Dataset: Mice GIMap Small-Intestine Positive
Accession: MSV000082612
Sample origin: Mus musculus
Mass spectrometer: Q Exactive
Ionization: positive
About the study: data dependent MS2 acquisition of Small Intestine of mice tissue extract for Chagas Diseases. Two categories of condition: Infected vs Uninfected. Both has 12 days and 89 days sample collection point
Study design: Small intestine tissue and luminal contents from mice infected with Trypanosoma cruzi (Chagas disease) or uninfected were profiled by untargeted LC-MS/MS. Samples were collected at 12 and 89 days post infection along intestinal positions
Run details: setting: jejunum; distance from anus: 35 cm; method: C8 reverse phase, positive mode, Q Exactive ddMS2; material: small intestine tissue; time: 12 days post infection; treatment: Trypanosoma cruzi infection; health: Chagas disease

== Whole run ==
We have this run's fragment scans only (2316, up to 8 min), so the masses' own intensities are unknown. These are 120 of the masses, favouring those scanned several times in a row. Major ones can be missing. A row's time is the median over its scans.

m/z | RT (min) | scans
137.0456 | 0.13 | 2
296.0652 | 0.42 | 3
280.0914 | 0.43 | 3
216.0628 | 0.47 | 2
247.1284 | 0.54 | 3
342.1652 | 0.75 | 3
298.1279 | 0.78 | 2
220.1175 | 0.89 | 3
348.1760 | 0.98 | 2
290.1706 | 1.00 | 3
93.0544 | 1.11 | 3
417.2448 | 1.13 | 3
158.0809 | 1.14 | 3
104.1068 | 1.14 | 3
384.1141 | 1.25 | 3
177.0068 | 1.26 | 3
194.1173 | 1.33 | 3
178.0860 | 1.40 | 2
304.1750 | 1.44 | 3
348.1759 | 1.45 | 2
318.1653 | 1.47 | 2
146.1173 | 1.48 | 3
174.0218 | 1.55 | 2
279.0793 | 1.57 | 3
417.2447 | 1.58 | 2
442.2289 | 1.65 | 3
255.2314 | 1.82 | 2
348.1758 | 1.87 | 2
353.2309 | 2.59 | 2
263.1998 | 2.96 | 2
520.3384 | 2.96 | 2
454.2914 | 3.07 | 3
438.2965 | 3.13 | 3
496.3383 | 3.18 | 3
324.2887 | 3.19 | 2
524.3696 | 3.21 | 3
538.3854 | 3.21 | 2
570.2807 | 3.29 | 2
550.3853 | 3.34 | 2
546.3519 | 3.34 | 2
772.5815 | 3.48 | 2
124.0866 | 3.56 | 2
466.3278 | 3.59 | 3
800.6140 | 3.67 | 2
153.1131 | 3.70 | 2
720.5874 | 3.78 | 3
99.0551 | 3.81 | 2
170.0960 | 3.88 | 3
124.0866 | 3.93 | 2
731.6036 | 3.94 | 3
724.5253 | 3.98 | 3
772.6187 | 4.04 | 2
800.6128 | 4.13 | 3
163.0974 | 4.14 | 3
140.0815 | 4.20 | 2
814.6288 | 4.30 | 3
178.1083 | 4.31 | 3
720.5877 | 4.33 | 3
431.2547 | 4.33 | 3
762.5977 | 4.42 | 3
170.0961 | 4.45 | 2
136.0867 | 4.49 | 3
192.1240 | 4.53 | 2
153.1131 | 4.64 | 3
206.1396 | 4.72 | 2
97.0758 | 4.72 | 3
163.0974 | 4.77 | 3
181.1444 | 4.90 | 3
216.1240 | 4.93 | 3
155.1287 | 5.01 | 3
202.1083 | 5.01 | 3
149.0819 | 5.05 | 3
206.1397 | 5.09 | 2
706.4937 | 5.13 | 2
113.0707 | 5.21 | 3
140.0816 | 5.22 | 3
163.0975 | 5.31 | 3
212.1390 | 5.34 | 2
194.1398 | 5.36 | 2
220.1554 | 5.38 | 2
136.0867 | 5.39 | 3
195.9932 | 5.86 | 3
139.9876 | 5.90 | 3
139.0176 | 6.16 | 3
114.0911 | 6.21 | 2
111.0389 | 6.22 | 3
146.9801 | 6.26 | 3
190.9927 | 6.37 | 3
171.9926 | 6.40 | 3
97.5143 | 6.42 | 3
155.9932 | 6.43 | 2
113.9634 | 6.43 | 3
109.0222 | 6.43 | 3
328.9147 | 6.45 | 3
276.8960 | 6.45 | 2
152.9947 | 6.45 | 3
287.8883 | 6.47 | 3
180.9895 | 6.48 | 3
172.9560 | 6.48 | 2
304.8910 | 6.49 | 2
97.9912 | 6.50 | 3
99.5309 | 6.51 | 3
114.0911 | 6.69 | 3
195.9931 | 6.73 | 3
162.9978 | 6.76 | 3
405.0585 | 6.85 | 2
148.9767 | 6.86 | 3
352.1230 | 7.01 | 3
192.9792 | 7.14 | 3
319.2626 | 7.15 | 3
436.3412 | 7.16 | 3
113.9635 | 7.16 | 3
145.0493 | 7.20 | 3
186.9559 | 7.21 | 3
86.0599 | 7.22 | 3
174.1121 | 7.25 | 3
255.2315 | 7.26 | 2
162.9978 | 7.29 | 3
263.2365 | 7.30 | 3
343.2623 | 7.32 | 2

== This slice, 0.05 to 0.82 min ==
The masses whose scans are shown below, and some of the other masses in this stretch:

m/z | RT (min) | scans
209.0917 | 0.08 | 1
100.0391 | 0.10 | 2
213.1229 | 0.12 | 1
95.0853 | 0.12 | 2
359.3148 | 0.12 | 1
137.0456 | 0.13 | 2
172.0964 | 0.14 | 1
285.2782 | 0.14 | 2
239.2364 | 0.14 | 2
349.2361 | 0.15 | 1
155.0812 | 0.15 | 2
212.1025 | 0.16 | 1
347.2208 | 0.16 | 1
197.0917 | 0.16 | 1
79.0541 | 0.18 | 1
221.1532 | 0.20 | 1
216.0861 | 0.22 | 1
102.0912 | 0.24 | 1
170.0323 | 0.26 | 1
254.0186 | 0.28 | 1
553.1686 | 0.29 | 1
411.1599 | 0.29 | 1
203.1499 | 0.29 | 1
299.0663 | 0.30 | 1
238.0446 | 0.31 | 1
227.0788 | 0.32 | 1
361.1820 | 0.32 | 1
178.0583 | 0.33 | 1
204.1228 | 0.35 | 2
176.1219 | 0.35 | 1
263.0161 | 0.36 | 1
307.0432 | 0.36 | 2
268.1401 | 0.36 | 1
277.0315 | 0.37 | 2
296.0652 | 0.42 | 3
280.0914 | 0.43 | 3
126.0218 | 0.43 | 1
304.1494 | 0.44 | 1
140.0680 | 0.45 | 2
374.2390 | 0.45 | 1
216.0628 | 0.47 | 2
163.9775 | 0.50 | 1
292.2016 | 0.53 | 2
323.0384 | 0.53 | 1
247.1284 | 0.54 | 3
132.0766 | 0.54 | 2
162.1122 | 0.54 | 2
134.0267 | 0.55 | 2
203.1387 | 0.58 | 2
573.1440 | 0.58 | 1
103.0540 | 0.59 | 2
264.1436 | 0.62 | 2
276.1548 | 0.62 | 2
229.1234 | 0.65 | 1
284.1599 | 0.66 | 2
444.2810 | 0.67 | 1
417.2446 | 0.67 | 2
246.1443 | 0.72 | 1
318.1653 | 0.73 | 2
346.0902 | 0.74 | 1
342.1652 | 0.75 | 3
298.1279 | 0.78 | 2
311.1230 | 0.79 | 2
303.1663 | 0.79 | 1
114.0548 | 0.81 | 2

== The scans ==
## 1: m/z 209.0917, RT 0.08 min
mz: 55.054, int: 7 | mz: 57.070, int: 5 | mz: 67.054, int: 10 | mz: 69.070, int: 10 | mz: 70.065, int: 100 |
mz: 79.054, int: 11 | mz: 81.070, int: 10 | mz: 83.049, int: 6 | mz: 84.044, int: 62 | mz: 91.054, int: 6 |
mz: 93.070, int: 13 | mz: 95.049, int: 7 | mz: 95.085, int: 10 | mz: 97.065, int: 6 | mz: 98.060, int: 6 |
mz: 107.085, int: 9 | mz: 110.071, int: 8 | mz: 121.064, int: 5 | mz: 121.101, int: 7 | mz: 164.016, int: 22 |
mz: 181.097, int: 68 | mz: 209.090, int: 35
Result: Ion formula probably C10H13N2O3+. (p = 0.71).
Structure candidates, most likely first:
Cyclo(Pro-Glu), O=C(O)CCC1NC(=O)C2CCCN2C1=O as [M+H-H2O]+, p=39%
1,7-diazatricyclo[7.3.0.03,7]dodecane-2,6,8-trione, O=C1C2CCC(=O)N2C(=O)C2CCCN12 as [M+H]+, p=7%
PyroGlu-Pro, O=C1CCC(C(=O)N2CCCC2C(=O)O)N1 as [M+H-H2O]+, p=4%
other, p=50%
Annotated peaks:
209.090: C10H13N2O3+ (precursor)
181.097: C9H13N2O2+
121.101: C9H13+
121.064: C8H9O+
107.085: C8H11+
98.060: C5H8NO+
97.065: C6H9O+
95.085: C7H11+
95.049: C6H7O+
93.070: C7H9+
91.054: C7H7+
84.044: C4H6NO+
83.049: C5H7O+
81.070: C6H9+
79.054: C6H7+
70.065: C4H8N+
69.070: C5H9+
67.054: C5H7+
57.070: C4H9+
55.054: C4H7+

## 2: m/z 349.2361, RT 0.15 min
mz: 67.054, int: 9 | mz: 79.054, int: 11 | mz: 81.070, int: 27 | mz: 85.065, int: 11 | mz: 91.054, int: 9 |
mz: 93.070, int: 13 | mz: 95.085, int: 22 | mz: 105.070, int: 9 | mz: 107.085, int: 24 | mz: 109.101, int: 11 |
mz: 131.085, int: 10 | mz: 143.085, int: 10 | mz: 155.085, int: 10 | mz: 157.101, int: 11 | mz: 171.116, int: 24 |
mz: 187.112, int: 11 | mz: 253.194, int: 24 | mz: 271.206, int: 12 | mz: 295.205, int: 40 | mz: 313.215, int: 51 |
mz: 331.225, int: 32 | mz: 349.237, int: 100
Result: C21H33O4+; most likely C21H32O4 as [M+H]+. No structure assigned. (p = 0.84). Likely class: Steroids and steroid derivatives.
Annotated peaks:
349.237: C21H33O4+ (precursor)
331.225: C21H31O3+
313.215: C21H29O2+
295.205: C21H27O+
271.206: C19H27O+
253.194: C19H25+
187.112: C13H15O+
171.116: C13H15+
157.101: C12H13+
155.085: C12H11+
143.085: C11H11+
131.085: C10H11+
109.101: C8H13+
107.085: C8H11+
105.070: C8H9+
95.085: C7H11+
93.070: C7H9+
91.054: C7H7+
85.065: C5H9O+
81.070: C6H9+
79.054: C6H7+
67.054: C5H7+

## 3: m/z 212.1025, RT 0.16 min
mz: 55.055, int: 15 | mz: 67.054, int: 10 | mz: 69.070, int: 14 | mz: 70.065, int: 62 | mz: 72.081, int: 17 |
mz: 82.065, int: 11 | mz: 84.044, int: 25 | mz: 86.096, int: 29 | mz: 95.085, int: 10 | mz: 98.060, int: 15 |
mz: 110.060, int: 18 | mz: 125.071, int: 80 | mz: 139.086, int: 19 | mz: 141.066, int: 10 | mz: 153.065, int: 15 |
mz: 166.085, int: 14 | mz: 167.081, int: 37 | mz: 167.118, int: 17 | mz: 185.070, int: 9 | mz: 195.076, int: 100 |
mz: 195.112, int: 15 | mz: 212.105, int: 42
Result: Ion formula C9H14N3O3+; adduct and structure open. (p = 0.97).
Annotated peaks:
195.076: C9H11N2O3+
167.081: C8H11N2O2+
153.065: C7H9N2O2+
141.066: C6H9N2O2+
139.086: C7H11N2O+
125.071: C6H9N2O+
110.060: C6H8NO+
98.060: C5H8NO+
95.085: C7H11+
86.096: C5H12N+
84.044: C4H6NO+
82.065: C5H8N+
72.081: C4H10N+
70.065: C4H8N+
69.070: C5H9+
67.054: C5H7+
55.055: C4H7+

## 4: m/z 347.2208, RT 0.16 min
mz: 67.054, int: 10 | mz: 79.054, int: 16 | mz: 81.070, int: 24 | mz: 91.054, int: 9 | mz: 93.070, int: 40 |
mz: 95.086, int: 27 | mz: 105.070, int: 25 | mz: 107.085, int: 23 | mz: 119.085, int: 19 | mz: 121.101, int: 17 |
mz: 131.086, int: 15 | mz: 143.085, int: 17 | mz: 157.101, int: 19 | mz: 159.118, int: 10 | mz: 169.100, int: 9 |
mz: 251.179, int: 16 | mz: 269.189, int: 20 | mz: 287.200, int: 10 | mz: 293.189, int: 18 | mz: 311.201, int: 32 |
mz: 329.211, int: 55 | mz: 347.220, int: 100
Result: Tentative: Corticosterone (C21H30O4, [M+H]+), CC12CCC(=O)C=C1CCC1C2C(O)CC2(C)C(C(=O)CO)CCC12, or a close isomer. Belongs to Lipids and lipid-like molecules / Steroids and steroid derivatives.
Annotated peaks:
347.220: C21H31O4+ (precursor)
329.211: C21H29O3+
311.201: C21H27O2+
293.189: C21H25O+
269.189: C19H25O+
251.179: C19H23+
169.100: C13H13+
157.101: C12H13+
143.085: C11H11+
131.086: C10H11+
121.101: C9H13+
119.085: C9H11+
107.085: C8H11+
105.070: C8H9+
95.086: C7H11+
93.070: C7H9+
81.070: C6H9+
79.054: C6H7+

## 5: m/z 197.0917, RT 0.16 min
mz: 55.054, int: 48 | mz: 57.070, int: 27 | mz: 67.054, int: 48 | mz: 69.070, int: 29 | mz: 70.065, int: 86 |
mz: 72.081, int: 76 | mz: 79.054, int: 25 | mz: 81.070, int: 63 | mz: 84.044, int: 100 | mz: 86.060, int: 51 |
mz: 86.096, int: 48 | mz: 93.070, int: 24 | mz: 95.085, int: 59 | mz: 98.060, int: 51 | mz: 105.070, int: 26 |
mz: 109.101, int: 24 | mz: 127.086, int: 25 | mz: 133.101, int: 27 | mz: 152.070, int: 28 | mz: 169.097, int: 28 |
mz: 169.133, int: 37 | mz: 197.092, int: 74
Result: Ion formula C9H13N2O3+; adduct and structure open. (p = 0.97).
Annotated peaks:
197.092: C9H13N2O3+ (precursor)
169.097: C8H13N2O2+
152.070: C8H10NO2+
127.086: C6H11N2O+
109.101: C8H13+
105.070: C8H9+
98.060: C5H8NO+
95.085: C7H11+
93.070: C7H9+
86.060: C4H8NO+
84.044: C4H6NO+
81.070: C6H9+
79.054: C6H7+
72.081: C4H10N+
70.065: C4H8N+
69.070: C5H9+
67.054: C5H7+
57.070: C4H9+
55.054: C4H7+

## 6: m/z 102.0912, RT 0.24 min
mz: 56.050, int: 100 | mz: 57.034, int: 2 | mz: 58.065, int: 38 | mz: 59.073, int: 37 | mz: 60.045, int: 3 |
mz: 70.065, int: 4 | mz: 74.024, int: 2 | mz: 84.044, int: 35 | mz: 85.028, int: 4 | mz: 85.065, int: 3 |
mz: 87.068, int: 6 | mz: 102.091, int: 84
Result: Ion formula C5H12NO+; adduct and structure open. May be an in-source fragment. (p = 1.00).
Annotated peaks:
102.091: C5H12NO+ (precursor)
58.065: C3H8N+
56.050: C3H6N+

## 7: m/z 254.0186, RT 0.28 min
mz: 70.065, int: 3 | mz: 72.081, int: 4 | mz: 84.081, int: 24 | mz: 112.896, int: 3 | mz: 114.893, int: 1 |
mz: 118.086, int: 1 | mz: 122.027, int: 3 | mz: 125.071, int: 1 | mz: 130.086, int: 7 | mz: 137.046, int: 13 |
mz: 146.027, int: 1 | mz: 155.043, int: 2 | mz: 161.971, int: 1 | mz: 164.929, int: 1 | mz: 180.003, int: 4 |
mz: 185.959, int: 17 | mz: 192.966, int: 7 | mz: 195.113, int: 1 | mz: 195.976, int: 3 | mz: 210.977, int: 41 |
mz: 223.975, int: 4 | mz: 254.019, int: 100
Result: Ion formula probably C5H14KNO6P+. This ion alone may not settle the call. (p = 0.54).
Annotated peaks:
254.019: C5H14KNO6P+ (precursor)
210.977: C3H9KO6P+
195.976: C2H8KNO5P+
192.966: C3H7KO5P+
84.081: C5H10N+
72.081: C4H10N+
70.065: C4H8N+

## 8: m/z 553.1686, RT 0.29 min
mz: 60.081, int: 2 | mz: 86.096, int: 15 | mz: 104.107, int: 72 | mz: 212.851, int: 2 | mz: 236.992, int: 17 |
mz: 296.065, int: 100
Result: Fragments with one fitting formula: 104.107 C5H14NO+, 86.096 C5H12N+. Possible markers: 104.107 (choline).

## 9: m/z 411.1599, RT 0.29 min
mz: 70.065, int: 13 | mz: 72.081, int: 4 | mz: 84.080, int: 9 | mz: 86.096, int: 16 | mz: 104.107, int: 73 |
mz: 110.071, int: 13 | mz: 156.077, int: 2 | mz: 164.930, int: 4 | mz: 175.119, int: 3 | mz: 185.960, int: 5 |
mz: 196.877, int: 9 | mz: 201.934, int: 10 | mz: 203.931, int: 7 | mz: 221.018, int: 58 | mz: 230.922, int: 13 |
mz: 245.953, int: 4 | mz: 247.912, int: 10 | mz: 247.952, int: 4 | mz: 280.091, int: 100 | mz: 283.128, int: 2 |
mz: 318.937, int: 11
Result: C15H27N2O11+; most likely C15H23NO11 as [M+NH4]+. No structure assigned. This ion alone may not settle the call. (p = 0.86).
Annotated peaks:
221.018: C9H5N2O5+
104.107: C5H14NO+
86.096: C5H12N+
84.080: C5H10N+
70.065: C4H8N+

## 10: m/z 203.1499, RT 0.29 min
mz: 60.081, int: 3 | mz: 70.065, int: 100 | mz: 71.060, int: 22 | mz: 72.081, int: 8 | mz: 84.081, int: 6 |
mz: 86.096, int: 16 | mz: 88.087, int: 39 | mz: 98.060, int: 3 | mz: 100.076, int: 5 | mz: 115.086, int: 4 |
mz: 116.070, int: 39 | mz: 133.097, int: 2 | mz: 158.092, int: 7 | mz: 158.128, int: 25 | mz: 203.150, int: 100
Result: C8H19N4O2+; most likely C8H18N4O2 as [M+H]+. No structure assigned. (p = 0.99). Likely class: Carboxylic acids and derivatives.
Structure candidates for C8H18N4O2 [M+H]+, most likely first:
Symmetric dimethylarginine, CN=C(NC)NCCCC(N)C(=O)O, p=21%
other, p=79%
Annotated peaks:
203.150: C8H19N4O2+ (precursor)
158.128: C7H16N3O+
158.092: C6H12N3O2+
116.070: C5H10NO2+
115.086: C5H11N2O+
100.076: C5H10NO+
88.087: C3H10N3+
86.096: C5H12N+
84.081: C5H10N+
72.081: C4H10N+
71.060: C3H7N2+
70.065: C4H8N+

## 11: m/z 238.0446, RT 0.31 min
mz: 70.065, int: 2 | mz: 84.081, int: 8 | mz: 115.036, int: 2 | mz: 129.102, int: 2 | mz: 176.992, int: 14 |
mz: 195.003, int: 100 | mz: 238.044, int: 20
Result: Tentatively glycerol-3-phosphoethanolamine, NCCOP(=O)(O)OCC(O)CO (C5H14NO6P, [M+Na]+). (p = 0.61). Likely class: Glycerophospholipids.
Structure candidates for C5H14NO6P [M+Na]+, most likely first:
glycerol-3-phosphoethanolamine, NCCOP(=O)(O)OCC(O)CO, p=61%
other, p=39%
Annotated peaks:
238.044: C5H14NNaO6P+ (precursor)
195.003: C3H9NaO6P+
176.992: C3H7NaO5P+
84.081: C5H10N+

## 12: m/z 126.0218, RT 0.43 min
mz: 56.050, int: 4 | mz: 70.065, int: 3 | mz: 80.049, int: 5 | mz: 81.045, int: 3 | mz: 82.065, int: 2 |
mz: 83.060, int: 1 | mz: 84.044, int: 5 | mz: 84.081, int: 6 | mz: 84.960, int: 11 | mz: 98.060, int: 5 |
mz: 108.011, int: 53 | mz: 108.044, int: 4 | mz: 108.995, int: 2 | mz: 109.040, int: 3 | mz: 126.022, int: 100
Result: C2H7NO3S, seen as [M+H]+; assigned to Taurine, NCCS(=O)(=O)O. (p = 0.97). Likely class: Organic sulfonic acids and derivatives.
Structure candidates for C2H7NO3S [M+H]+, most likely first:
Taurine, NCCS(=O)(=O)O, p=97%
other, p=3%
Annotated peaks:
126.022: C2H8NO3S+ (precursor)
108.011: C2H6NO2S+

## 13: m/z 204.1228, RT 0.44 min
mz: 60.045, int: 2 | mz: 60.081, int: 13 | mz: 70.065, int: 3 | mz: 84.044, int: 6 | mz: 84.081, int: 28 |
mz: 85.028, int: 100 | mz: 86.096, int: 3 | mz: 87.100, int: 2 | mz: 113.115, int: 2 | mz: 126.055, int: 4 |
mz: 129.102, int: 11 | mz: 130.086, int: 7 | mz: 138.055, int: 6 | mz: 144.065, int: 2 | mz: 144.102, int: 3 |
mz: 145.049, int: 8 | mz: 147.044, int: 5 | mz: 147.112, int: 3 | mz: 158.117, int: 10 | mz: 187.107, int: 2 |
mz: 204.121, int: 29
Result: Ion formula C9H18NO4+; adduct and structure open. (p = 1.00).
Annotated peaks:
204.121: C9H18NO4+ (precursor)
158.117: C8H16NO2+
145.049: C6H9O4+
138.055: C7H8NO2+
130.086: C6H12NO2+
85.028: C4H5O2+
84.081: C5H10N+
84.044: C4H6NO+
60.081: C3H10N+

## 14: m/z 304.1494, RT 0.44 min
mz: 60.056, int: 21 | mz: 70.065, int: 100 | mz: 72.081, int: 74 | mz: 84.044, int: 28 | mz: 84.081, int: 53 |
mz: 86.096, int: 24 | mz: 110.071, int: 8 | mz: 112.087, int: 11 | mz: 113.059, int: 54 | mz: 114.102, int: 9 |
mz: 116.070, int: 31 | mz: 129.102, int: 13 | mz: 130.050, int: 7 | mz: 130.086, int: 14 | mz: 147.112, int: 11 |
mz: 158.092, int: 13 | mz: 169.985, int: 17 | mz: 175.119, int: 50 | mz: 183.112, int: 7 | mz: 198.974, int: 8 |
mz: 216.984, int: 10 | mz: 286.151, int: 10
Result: C12H22N3O6+; most likely C12H21N3O6 as [M+H]+. No structure assigned. (p = 0.98).
Annotated peaks:
183.112: C9H15N2O2+
158.092: C6H12N3O2+
147.112: C6H15N2O2+
130.086: C6H12NO2+
130.050: C5H8NO3+
129.102: C6H13N2O+
116.070: C5H10NO2+
114.102: C5H12N3+
113.059: C6H9O2+
112.087: C5H10N3+
110.071: C5H8N3+
86.096: C5H12N+
84.081: C5H10N+
84.044: C4H6NO+
72.081: C4H10N+
70.065: C4H8N+

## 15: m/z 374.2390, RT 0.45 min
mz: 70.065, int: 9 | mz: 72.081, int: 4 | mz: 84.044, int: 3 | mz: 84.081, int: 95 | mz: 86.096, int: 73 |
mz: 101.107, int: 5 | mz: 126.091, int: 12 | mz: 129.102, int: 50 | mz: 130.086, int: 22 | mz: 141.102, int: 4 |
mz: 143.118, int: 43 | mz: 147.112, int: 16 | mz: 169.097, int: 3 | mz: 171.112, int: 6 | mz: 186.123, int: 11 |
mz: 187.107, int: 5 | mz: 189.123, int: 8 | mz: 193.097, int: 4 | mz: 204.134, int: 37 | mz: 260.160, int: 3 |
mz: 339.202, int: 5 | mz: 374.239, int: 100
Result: C16H32N5O5+; most likely C16H31N5O5 as [M+H]+. No structure assigned. (p = 1.00). Likely class: Polypeptides.
Structure candidates for C16H31N5O5 [M+H]+, most likely first:
CC(C)CC(NC(=O)CN)C(=O)NCC(=O)NC(CCCCN)C(=O)O (in silico), p=19%
other, p=81%
Annotated peaks:
374.239: C16H32N5O5+ (precursor)
339.202: C16H27N4O4+
204.134: C8H18N3O3+
193.097: C10H13N2O2+
189.123: C8H17N2O3+
187.107: C8H15N2O3+
186.123: C8H16N3O2+
171.112: C8H15N2O2+
147.112: C6H15N2O2+
143.118: C7H15N2O+
130.086: C6H12NO2+
129.102: C6H13N2O+
126.091: C7H12NO+
101.107: C5H13N2+
86.096: C5H12N+
84.081: C5H10N+
72.081: C4H10N+
70.065: C4H8N+

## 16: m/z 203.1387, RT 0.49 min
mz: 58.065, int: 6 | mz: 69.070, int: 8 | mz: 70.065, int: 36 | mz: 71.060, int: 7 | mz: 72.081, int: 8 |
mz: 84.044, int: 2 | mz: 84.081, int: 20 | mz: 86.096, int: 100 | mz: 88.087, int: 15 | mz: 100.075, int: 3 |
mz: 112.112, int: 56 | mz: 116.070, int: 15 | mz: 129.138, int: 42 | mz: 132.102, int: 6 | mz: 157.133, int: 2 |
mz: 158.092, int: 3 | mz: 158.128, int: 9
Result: C9H19N2O3+; most likely C9H18N2O3 as [M+H]+. No structure assigned. (p = 0.94). Likely class: Carboxylic acids and derivatives.
Structure candidates for C9H18N2O3 [M+H]+, most likely first:
Ala-Leu, CC(C)CC(NC(=O)C(C)N)C(=O)O, p=13%
Ala-Ile, CCC(C)C(NC(=O)C(C)N)C(=O)O, p=13%
other, p=74%
Annotated peaks:
132.102: C6H14NO2+
129.138: C7H17N2+
116.070: C5H10NO2+
112.112: C7H14N+
86.096: C5H12N+
84.081: C5H10N+
72.081: C4H10N+
71.060: C3H7N2+
70.065: C4H8N+
69.070: C5H9+
58.065: C3H8N+

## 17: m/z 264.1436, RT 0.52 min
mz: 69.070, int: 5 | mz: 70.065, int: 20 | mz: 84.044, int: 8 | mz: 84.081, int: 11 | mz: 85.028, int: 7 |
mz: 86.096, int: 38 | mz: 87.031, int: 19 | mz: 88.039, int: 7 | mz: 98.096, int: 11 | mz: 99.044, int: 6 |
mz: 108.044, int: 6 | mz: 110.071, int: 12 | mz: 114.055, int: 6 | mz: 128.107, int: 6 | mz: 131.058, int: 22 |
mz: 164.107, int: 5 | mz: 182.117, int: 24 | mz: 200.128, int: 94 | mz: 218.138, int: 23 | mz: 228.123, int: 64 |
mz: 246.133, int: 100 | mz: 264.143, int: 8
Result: Level 3: related to the [M+H]+ ion of a known compound, CC(C)(C)C(N)C(=O)OCC(=O)C(O)C(O)C(O)CO, with -CH2O (-30.0106 Da). Formula C11H21NO6, [M+H]+. The scaffold is a hypothesis.
Annotated peaks:
264.143: C11H22NO6+ (precursor)
246.133: C11H20NO5+
228.123: C11H18NO4+
218.138: C10H20NO4+
200.128: C10H18NO3+
182.117: C10H16NO2+
164.107: C10H14NO+
128.107: C7H14NO+
98.096: C6H12N+
86.096: C5H12N+
85.028: C4H5O2+
84.081: C5H10N+
69.070: C5H9+

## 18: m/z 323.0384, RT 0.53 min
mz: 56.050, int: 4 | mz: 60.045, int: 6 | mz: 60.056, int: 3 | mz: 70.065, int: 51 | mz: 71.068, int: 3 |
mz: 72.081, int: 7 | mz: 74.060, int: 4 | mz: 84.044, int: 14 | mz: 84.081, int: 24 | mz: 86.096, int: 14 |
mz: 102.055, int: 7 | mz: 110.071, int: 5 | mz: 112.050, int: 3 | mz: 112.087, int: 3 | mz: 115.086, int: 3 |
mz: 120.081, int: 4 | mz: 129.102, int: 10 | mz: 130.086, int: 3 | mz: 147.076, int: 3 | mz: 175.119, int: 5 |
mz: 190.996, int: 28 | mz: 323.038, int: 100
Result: Losses from the precursor: C5H8O4 to 190.996. Fragments with one fitting formula: 147.076 C5H11N2O3+, 120.081 C8H10N+, 115.086 C5H11N2O+, 112.087 C5H10N3+, 112.050 C4H6N3O+, 110.071 C5H8N3+, 102.055 C4H8NO2+, 86.096 C5H12N+, 84.081 C5H10N+, 84.044 C4H6NO+, 74.060 C3H8NO+, 72.081 C4H10N+, 70.065 C4H8N+, 60.045 C2H6NO+, 56.050 C3H6N+. Possible markers: 86.096 (leucine or isoleucine immonium), 84.081 (lysine or pipecolate immonium), 84.044 (glutamate or glutamine fragment). Candidate ion formulas, none certain: C8H12N4O8P+ 0.19.

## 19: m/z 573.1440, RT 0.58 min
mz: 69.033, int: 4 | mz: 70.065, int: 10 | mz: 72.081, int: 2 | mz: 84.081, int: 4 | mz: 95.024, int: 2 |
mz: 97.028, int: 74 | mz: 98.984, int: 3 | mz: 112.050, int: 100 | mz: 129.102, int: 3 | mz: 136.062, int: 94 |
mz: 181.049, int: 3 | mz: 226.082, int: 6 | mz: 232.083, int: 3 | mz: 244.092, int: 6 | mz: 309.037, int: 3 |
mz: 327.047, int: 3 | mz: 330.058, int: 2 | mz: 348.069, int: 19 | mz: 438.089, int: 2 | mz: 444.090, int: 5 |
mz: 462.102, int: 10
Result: [M+H]+ of C19H25N8O11P; a weak lead is Nc1ccn(C2OC(CO)C(O)C2OP(=O)(O)OCC2OC(n3cnc4c(N)ncnc43)C(O)C2O)c(=O)n1 or something close to it. (p = 0.53). Likely class: Pyrimidine nucleotides.
Annotated peaks:
462.102: C15H21N5O10P+
226.082: C9H12N3O4+
136.062: C5H6N5+
112.050: C4H6N3O+
97.028: C5H5O2+
84.081: C5H10N+
70.065: C4H8N+
69.033: C4H5O+

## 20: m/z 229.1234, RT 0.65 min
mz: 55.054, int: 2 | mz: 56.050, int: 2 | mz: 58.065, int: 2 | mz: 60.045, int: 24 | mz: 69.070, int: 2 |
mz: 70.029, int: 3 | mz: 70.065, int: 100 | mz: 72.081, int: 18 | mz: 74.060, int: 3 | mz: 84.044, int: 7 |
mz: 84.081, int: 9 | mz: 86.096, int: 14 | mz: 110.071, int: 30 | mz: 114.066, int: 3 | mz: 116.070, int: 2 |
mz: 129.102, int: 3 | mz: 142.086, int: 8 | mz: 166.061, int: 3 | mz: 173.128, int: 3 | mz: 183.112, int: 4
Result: Fragments with one fitting formula: 110.071 C5H8N3+, 72.081 C4H10N+, 70.065 C4H8N+. Possible markers: 110.071 (histidine immonium), 70.065 (proline immonium).

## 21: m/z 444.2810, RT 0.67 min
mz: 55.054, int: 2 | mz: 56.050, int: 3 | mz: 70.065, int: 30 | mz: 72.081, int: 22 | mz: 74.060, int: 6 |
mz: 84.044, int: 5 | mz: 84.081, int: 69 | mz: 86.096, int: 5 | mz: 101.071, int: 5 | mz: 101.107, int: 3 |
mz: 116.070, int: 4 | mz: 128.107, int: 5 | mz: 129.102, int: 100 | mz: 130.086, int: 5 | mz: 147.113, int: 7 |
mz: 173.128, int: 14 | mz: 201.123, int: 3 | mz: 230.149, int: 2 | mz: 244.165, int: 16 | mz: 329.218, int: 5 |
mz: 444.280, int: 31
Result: C20H38N5O6+; most likely C20H37N5O6 as [M+H]+. No structure assigned. (p = 0.94).
Annotated peaks:
444.280: C20H38N5O6+ (precursor)
329.218: C15H29N4O4+
244.165: C11H22N3O3+
173.128: C8H17N2O2+
147.113: C6H15N2O2+
130.086: C6H12NO2+
129.102: C6H13N2O+
128.107: C7H14NO+
101.071: C4H9N2O+
86.096: C5H12N+
84.081: C5H10N+
84.044: C4H6NO+
74.060: C3H8NO+
72.081: C4H10N+
70.065: C4H8N+

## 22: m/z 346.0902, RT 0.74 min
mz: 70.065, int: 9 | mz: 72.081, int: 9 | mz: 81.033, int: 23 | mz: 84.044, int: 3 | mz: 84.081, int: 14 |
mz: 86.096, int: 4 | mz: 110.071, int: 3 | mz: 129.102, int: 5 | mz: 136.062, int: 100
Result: [M+H]+ of C11H16N5O6P; a weak lead is COP(=O)(O)OCC1OC(n2cnc3c(N)ncnc32)CC1O or something close to it. (p = 0.51). Likely class: Purine nucleotides.
Structure candidates for C11H16N5O6P [M+H]+, most likely first:
COP(=O)(O)OCC1OC(n2cnc3c(N)ncnc32)CC1O, p=14%
COC1CC(n2cnc3c(N)ncnc32)OC1COP(=O)(O)O, p=13%
other, p=73%
Annotated peaks:
136.062: C5H6N5+
129.102: C6H13N2O+
84.081: C5H10N+
81.033: C5H5O+
72.081: C4H10N+
70.065: C4H8N+

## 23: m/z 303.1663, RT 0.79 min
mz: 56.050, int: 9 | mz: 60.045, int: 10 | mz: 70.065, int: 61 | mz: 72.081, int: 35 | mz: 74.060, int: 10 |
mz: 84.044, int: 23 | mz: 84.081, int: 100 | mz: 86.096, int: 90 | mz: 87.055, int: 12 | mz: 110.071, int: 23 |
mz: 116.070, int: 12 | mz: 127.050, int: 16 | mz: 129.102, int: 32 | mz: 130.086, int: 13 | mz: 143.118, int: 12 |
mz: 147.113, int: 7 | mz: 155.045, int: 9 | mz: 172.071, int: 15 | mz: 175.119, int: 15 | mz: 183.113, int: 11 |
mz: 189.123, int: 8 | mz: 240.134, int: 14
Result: C12H23N4O5+; most likely C12H22N4O5 as [M+H]+. No structure assigned. (p = 0.99).
Annotated peaks:
240.134: C11H18N3O3+
189.123: C8H17N2O3+
183.113: C9H15N2O2+
175.119: C6H15N4O2+
172.071: C6H10N3O3+
155.045: C6H7N2O3+
147.113: C6H15N2O2+
143.118: C7H15N2O+
130.086: C6H12NO2+
129.102: C6H13N2O+
127.050: C5H7N2O2+
116.070: C5H10NO2+
110.071: C5H8N3+
87.055: C3H7N2O+
86.096: C5H12N+
84.081: C5H10N+
84.044: C4H6NO+
74.060: C3H8NO+
72.081: C4H10N+
70.065: C4H8N+
60.045: C2H6NO+
56.050: C3H6N+

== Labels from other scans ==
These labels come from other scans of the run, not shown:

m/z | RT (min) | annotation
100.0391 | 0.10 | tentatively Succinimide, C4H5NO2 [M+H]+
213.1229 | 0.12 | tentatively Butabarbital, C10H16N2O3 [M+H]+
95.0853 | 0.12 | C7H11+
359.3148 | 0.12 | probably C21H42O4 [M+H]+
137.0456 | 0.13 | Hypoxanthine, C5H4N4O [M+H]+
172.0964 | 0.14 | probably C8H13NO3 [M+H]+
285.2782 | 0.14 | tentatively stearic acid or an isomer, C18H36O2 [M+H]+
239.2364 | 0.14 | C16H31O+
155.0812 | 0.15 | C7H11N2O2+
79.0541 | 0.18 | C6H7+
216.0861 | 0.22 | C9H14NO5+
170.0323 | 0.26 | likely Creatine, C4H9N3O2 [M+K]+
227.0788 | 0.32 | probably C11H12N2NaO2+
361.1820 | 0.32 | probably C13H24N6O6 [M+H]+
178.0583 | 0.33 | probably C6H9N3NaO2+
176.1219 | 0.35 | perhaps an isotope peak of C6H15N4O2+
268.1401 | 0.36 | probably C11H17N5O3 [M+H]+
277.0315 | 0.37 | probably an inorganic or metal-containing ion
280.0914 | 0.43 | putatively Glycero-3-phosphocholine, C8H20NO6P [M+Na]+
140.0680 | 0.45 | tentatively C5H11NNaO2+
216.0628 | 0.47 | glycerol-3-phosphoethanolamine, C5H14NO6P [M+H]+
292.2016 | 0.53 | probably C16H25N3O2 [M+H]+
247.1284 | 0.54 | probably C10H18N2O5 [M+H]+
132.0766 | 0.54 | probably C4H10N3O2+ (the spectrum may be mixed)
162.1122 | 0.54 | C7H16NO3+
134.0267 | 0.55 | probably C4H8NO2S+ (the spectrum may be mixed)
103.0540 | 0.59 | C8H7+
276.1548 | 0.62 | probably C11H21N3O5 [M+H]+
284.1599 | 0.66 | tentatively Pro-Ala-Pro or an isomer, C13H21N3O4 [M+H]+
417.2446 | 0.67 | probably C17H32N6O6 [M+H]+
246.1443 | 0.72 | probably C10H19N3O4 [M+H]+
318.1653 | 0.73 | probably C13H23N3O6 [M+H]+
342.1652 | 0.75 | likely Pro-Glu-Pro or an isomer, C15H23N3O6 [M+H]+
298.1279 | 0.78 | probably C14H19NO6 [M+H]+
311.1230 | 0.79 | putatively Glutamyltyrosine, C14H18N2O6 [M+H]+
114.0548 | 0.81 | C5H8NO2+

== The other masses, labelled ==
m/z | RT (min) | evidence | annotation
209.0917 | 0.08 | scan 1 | tentatively C10H13N2O3+
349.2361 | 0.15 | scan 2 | probably C21H32O4 [M+H]+
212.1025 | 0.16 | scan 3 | C9H14N3O3+
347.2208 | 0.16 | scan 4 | tentatively Corticosterone or an isomer, C21H30O4 [M+H]+
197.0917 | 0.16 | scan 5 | C9H13N2O3+
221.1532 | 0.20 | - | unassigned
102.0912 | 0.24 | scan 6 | C5H12NO+
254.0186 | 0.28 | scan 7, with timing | probably [M+K]+ of the molecule that gives 238.0446 (tentatively glycerol-3-phosphoethanolamine)
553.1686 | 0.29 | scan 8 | unassigned
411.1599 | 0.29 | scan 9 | probably C15H23NO11 [M+NH4]+
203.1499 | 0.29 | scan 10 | probably C8H18N4O2 [M+H]+
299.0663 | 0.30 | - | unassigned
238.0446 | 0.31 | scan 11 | tentatively glycerol-3-phosphoethanolamine, C5H14NO6P [M+Na]+
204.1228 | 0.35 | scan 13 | C9H18NO4+
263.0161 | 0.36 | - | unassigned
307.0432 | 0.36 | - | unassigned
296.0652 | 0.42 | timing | probably [M+K]+ of the molecule that gives 280.0914 (putatively Glycero-3-phosphocholine)
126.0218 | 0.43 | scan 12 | Taurine, C2H7NO3S [M+H]+
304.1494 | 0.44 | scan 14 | probably C12H21N3O6 [M+H]+
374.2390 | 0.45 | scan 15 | probably C16H31N5O5 [M+H]+
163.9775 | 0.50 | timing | probably [M+K]+ of the molecule that gives 126.0218 (Taurine)
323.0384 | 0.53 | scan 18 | unassigned
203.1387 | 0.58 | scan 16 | probably C9H18N2O3 [M+H]+
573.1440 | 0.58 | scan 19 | tentatively Nc1ccn(C2OC(CO)C(O)C2OP(=O)(O)OCC2OC(n3cnc4c(N)ncnc43)C(O)C2O)c(=O)n1 or an isomer, C19H25N8O11P [M+H]+
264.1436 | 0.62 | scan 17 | probably C11H21NO6 [M+H]+
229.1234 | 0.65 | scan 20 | unassigned
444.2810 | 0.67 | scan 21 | probably C20H37N5O6 [M+H]+
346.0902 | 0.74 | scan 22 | tentatively COP(=O)(O)OCC1OC(n2cnc3c(N)ncnc32)CC1O or an isomer, C11H16N5O6P [M+H]+
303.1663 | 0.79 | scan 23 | probably C12H22N4O5 [M+H]+

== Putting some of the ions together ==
- At 0.31 min, 2 masses probably come from one molecule, tentatively glycerol-3-phosphoethanolamine (C5H14NO6P): 238.0446 [M+Na]+ and 254.0186 [M+K]+.
- At 0.43 min, 2 masses probably come from one molecule, putatively Glycero-3-phosphocholine (C8H20NO6P): 280.0914 [M+Na]+ and 296.0652 [M+K]+.
- At 0.43 min, 2 masses probably come from one molecule, Taurine (C2H7NO3S): 126.0218 [M+H]+ and 163.9775 [M+K]+.